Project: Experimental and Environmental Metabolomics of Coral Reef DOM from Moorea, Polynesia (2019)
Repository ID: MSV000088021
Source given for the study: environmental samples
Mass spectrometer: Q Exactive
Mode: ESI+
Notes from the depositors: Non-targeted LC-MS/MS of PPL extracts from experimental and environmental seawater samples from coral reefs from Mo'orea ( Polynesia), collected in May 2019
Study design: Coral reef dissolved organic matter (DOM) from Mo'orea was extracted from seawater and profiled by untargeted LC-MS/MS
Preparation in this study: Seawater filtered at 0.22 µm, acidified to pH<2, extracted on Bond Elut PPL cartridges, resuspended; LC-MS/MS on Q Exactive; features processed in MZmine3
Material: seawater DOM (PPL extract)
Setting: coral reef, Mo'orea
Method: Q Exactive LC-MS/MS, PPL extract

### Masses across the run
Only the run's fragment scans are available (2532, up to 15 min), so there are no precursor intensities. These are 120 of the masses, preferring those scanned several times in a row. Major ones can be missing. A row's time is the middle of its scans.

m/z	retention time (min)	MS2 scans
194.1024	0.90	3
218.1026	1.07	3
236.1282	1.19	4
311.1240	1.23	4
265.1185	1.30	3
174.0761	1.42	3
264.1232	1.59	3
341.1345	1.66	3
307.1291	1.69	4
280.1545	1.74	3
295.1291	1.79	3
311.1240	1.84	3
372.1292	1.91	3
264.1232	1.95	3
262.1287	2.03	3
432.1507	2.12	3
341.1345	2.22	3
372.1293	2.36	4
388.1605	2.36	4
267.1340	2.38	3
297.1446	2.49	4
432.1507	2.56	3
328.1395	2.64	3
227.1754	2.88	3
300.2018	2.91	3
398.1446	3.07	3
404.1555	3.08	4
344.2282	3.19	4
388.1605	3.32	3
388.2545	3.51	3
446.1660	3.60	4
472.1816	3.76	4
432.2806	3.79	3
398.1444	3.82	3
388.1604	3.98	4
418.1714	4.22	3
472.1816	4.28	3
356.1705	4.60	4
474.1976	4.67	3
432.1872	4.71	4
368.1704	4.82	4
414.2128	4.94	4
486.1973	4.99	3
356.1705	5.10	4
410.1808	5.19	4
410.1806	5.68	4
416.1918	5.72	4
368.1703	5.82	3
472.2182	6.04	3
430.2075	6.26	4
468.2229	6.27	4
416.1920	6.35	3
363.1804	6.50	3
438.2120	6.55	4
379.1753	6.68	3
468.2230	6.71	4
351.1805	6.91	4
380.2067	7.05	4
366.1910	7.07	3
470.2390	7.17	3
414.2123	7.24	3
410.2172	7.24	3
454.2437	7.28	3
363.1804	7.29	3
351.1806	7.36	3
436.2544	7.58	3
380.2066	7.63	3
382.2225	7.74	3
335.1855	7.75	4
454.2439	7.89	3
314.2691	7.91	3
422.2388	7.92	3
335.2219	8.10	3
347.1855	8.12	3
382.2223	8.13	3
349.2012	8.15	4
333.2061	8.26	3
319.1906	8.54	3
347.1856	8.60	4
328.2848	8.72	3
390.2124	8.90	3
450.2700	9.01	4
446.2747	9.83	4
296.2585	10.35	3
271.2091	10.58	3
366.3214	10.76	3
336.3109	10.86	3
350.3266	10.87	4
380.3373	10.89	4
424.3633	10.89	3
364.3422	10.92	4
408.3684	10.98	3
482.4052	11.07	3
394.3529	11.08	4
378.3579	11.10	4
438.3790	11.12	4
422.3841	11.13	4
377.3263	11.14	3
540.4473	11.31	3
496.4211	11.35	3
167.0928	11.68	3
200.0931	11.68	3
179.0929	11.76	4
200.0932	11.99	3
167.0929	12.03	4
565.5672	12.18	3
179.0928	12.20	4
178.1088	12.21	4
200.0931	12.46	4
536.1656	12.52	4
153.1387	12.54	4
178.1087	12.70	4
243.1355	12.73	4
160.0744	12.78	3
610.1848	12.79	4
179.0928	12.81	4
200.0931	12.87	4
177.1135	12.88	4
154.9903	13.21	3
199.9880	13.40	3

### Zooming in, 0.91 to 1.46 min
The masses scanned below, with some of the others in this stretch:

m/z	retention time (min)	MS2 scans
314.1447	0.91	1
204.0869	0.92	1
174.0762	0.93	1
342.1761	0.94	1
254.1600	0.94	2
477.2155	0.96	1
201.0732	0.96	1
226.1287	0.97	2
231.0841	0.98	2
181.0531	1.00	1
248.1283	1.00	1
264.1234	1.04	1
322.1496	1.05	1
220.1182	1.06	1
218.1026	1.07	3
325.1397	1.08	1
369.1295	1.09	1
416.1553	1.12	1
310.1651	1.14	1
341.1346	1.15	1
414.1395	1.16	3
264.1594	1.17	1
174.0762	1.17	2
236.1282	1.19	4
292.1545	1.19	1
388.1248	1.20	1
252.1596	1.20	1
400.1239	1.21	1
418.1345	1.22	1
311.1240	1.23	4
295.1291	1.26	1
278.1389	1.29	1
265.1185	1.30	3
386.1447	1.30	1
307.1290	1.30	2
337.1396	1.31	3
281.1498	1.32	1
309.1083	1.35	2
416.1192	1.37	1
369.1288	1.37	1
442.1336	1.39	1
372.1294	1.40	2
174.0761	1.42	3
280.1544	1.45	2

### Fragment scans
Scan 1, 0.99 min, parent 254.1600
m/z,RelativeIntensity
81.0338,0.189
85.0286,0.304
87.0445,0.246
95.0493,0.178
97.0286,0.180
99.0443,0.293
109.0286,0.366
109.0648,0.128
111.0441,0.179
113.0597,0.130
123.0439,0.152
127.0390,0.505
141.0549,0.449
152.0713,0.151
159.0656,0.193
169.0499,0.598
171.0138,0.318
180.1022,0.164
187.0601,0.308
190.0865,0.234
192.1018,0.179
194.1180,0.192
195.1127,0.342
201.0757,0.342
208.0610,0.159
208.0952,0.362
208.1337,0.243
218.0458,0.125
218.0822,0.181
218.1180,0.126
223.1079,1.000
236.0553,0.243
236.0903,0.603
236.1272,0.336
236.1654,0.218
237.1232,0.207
Ion formula C10H24NO6+; adduct and structure open. This scan alone may not settle the call.

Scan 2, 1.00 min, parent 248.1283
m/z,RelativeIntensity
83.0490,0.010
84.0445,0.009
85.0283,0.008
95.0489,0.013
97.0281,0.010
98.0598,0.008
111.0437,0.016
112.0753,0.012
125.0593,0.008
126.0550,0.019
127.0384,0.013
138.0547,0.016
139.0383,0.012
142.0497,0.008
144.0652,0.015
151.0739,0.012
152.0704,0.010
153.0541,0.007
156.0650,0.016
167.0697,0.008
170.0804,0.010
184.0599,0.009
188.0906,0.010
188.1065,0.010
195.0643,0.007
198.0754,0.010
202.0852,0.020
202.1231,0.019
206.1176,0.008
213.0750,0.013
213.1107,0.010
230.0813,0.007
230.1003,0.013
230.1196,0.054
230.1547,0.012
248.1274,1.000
Neutral losses: C2H2O to 206.1176, CH2O2 to 202.1231, C2H4O2 to 188.1065, C6H6 to 170.0804. Ion formula C14H18NO3+; adduct and structure open. Confidence 0.93.

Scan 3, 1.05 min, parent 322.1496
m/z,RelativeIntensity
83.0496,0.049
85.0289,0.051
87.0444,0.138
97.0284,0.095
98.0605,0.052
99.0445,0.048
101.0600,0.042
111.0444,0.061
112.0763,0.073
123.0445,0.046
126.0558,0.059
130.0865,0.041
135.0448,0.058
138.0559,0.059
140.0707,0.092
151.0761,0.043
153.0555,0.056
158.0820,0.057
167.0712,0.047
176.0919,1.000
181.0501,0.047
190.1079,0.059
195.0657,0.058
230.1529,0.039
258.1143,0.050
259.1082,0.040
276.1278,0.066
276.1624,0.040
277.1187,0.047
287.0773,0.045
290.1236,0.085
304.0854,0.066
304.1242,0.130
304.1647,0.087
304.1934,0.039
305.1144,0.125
Neutral losses: C6H10O4 to 176.0919. C13H24NO8+; most likely C13H23NO8 as [M+H]+. No structure assigned. Confidence 0.82.

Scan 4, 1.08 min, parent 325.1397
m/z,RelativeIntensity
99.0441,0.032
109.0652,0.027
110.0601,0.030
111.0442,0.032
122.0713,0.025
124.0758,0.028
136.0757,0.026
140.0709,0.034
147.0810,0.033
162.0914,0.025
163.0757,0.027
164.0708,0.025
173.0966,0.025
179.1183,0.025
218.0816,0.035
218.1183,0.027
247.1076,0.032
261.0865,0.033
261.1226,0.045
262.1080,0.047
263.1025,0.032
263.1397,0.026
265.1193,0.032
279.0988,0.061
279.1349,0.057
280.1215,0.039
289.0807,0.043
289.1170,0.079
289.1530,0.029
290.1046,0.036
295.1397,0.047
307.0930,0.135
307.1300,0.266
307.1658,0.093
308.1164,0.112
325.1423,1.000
Neutral losses: H2O to 307.1300, CH2O2 to 279.1349, C2H6O to 279.0988, CH2O2 + H2O to 261.1226. Fragments with one fitting formula: 140.0709 C7H10NO2+, 124.0758 C7H10NO+, 111.0442 C6H7O2+, 110.0601 C6H8NO+, 99.0441 C5H7O2+. Formula: undetermined. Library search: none.

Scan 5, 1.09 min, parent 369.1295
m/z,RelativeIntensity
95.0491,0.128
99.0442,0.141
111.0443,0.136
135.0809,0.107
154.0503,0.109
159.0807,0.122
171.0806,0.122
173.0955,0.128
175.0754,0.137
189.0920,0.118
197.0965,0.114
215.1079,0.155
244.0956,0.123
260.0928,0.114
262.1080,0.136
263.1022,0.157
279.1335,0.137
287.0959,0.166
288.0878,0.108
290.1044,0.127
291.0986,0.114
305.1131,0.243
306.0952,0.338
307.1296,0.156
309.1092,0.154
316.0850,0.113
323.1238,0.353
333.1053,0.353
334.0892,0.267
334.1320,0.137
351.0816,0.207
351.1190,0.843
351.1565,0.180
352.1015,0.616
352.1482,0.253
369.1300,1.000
Neutral losses: H2O to 351.1190, CH2O2 to 323.1238, C2H4O2 to 309.1092, CH2O2 + H2O to 305.1131. C16H21N2O8+; most likely C16H20N2O8 as [M+H]+. No structure assigned. This scan alone may not settle the call. Confidence 0.81.

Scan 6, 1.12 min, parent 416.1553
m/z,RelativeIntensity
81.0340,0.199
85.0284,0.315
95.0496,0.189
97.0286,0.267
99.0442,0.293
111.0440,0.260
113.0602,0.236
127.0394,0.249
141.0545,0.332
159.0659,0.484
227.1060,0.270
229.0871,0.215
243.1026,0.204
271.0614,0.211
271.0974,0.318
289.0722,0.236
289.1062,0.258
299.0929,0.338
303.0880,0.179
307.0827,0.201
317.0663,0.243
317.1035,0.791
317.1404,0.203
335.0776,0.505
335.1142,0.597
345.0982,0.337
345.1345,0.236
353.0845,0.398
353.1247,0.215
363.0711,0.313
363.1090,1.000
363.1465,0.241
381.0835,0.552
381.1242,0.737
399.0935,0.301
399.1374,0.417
C18H26NO10+; most likely C18H22O10 as [M+NH4]+. No structure assigned.

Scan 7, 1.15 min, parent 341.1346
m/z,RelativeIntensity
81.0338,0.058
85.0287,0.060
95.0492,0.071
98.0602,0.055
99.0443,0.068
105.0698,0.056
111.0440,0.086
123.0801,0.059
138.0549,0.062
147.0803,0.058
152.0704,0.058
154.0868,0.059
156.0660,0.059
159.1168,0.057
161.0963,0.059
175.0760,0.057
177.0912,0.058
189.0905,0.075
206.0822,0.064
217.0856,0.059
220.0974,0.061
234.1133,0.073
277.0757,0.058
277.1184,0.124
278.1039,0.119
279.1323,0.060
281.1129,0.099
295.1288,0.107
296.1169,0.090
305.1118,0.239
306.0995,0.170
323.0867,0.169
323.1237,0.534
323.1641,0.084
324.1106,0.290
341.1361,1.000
Neutral losses: H2O to 323.1237, CH2O2 to 295.1288, C2H4O2 to 281.1129, CH2O2 + H2O to 277.1184. C15H21N2O7+; most likely C15H20N2O7 as [M+H]+. No structure assigned. Confidence 0.84.

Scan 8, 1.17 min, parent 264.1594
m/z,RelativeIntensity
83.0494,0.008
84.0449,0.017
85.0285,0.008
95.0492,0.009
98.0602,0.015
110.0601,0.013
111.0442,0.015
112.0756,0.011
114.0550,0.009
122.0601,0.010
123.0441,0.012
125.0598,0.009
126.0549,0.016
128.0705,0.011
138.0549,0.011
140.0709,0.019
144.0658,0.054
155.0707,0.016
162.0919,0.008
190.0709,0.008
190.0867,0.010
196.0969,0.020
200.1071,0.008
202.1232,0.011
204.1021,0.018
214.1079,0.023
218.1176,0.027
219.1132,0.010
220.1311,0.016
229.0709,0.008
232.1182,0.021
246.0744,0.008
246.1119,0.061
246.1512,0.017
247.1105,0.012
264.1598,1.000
Neutral losses: C2H6O to 218.1176, C5H8 to 196.0969. Best ion formula, uncertain: C15H22NO3+. Confidence 0.65.

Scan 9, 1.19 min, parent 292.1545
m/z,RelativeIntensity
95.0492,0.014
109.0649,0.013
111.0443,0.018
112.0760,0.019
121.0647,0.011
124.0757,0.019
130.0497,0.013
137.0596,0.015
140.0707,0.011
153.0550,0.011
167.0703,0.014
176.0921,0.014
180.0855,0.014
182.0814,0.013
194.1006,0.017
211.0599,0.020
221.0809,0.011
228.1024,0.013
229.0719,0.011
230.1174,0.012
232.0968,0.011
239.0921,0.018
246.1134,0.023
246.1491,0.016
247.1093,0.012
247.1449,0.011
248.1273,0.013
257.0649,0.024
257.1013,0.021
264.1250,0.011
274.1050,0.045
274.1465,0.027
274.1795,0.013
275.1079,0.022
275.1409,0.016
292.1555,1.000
Neutral losses: CH2O2 to 246.1491, C2H6O to 246.1134. C16H22NO4+; most likely C16H21NO4 as [M+H]+. No structure assigned.

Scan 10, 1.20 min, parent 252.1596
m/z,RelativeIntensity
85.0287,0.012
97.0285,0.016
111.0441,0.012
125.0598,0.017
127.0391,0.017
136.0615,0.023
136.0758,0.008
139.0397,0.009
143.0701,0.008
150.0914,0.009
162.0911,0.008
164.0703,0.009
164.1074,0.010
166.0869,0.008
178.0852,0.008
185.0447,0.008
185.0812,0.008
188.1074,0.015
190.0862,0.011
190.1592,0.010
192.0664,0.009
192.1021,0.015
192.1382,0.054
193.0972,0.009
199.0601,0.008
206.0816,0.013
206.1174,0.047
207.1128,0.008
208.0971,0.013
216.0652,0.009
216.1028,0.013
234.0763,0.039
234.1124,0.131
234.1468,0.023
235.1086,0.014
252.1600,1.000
Neutral losses: C2H6O to 206.1174, C2H4O2 to 192.1382. Best ion formula, uncertain: C14H22NO3+.

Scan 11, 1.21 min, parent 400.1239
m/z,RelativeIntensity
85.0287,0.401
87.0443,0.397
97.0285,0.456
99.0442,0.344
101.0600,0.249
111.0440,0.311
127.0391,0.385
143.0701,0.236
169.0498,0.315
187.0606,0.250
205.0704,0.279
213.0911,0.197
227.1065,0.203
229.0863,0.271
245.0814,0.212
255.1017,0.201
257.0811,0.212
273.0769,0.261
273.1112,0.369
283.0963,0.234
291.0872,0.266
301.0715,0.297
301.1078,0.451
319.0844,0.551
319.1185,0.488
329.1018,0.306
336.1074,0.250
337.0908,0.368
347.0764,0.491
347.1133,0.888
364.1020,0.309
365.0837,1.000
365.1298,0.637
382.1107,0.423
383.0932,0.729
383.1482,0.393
Neutral losses: 2 H2O to 364.1020, CH2O2 + H2O to 336.1074. Best ion formula, uncertain: C17H22NO10+. Confidence 0.85.

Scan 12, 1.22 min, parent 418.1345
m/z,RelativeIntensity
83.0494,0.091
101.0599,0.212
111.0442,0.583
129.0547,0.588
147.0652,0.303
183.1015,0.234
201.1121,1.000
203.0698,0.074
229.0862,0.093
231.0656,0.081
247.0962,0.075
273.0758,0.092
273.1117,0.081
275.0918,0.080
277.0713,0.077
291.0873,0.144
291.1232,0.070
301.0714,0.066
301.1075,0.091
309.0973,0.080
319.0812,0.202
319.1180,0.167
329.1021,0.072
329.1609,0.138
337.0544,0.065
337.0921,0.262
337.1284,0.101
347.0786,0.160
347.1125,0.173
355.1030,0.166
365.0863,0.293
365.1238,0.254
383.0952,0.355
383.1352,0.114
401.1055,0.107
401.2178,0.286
C17H24NO11+; most likely C17H20O11 as [M+NH4]+. No structure assigned. Confidence 0.90.

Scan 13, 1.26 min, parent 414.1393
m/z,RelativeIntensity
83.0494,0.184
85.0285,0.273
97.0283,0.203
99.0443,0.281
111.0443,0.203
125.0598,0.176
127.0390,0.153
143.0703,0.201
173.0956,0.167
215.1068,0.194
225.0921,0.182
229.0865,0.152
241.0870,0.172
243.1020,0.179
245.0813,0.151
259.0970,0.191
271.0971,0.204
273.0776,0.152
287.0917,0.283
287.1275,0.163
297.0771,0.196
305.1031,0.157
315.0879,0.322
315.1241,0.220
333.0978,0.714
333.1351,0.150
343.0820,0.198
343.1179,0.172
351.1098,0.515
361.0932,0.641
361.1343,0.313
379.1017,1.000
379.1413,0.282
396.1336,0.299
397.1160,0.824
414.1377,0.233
Neutral losses: H2O + NH3 to 379.1017. C18H24NO10+; most likely C18H20O10 as [M+NH4]+. No structure assigned. Confidence 0.87.

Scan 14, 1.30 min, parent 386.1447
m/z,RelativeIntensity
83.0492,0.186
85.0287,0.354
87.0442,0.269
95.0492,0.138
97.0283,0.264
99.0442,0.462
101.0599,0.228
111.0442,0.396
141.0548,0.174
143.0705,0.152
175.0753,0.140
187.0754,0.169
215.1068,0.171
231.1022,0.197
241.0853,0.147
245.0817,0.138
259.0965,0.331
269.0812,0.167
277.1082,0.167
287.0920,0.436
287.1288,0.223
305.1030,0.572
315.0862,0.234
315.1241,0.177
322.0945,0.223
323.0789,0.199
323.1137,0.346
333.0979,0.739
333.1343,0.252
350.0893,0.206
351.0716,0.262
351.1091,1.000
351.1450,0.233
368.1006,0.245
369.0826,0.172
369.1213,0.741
C17H24NO9+; most likely C17H20O9 as [M+NH4]+. No structure assigned. Confidence 0.96.

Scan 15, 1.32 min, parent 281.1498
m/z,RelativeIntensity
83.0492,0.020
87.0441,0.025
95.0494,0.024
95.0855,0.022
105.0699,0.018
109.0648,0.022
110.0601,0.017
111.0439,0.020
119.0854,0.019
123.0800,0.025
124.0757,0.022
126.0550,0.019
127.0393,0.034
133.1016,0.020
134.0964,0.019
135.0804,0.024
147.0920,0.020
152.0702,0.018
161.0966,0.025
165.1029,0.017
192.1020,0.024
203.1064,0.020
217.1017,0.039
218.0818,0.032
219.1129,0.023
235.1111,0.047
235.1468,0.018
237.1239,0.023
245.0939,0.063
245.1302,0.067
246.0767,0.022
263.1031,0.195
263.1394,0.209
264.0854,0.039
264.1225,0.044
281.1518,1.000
Neutral losses: NH3 to 264.1225, H2O to 263.1394. Fragments with one fitting formula: 135.0804 C9H11O+, 127.0393 C6H7O3+, 95.0855 C7H11+, 95.0494 C6H7O+, 87.0441 C4H7O2+. Formula: undetermined. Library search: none.

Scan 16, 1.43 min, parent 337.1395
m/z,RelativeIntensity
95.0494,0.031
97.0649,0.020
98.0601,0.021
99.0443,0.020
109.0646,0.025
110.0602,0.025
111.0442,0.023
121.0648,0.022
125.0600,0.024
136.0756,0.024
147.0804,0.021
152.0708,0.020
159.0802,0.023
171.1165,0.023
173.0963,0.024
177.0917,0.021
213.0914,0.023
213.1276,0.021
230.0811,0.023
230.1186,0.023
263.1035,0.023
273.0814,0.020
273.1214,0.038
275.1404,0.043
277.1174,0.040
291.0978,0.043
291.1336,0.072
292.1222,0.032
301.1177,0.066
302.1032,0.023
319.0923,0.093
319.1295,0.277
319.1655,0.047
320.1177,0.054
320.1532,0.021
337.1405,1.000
Neutral losses: H2O to 319.1295, 2 H2O to 301.1177, CH2O2 to 291.1336, C2H6O to 291.0978. C16H21N2O6+; most likely C16H20N2O6 as [M+H]+. No structure assigned. Confidence 0.76.

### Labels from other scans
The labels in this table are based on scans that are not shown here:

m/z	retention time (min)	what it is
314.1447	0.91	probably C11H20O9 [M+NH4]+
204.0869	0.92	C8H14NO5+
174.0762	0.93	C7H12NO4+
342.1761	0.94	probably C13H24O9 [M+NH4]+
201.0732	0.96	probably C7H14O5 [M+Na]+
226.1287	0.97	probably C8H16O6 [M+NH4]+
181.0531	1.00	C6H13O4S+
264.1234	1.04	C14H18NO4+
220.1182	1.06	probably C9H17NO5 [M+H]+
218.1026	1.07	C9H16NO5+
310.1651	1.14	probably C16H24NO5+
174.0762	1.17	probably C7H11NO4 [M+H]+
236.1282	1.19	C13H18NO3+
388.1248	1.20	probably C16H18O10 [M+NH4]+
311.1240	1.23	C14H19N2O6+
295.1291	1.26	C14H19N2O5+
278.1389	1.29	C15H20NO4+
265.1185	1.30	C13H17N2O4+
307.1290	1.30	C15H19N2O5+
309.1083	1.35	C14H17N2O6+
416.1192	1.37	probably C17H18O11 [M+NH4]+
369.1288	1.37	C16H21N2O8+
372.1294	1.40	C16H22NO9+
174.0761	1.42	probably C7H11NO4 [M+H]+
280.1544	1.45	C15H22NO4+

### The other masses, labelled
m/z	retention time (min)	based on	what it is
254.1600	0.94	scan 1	probably C10H24NO6+
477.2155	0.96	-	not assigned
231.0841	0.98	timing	probably [M+Na]+ of the molecule that gives 226.1287 (C8H16O6)
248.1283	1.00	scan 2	C14H18NO3+
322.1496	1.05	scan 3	probably C13H23NO8 [M+H]+
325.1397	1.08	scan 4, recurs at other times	not assigned (perhaps background, or a peak's tail)
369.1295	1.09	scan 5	probably C16H20N2O8 [M+H]+
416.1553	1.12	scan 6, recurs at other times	probably C18H22O10 [M+NH4]+ (perhaps background, or a peak's tail)
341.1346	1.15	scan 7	probably C15H20N2O7 [M+H]+
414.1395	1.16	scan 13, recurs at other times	probably C18H20O10 [M+NH4]+ (perhaps background, or a peak's tail)
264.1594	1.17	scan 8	tentatively C15H22NO3+
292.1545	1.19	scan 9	probably C16H21NO4 [M+H]+
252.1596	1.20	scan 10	tentatively C14H22NO3+
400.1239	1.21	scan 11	tentatively C17H22NO10+
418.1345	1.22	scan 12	probably C17H20O11 [M+NH4]+
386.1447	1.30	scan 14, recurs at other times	probably C17H20O9 [M+NH4]+ (perhaps background, or a peak's tail)
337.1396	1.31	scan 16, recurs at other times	probably C16H20N2O6 [M+H]+ (perhaps background, or a peak's tail)
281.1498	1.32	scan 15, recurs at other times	not assigned (perhaps background, or a peak's tail)
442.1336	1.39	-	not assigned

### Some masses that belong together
- At 0.97 min, 2 masses probably come from one molecule, C8H16O6: 226.1287 [M+NH4]+ and 231.0841 [M+Na]+.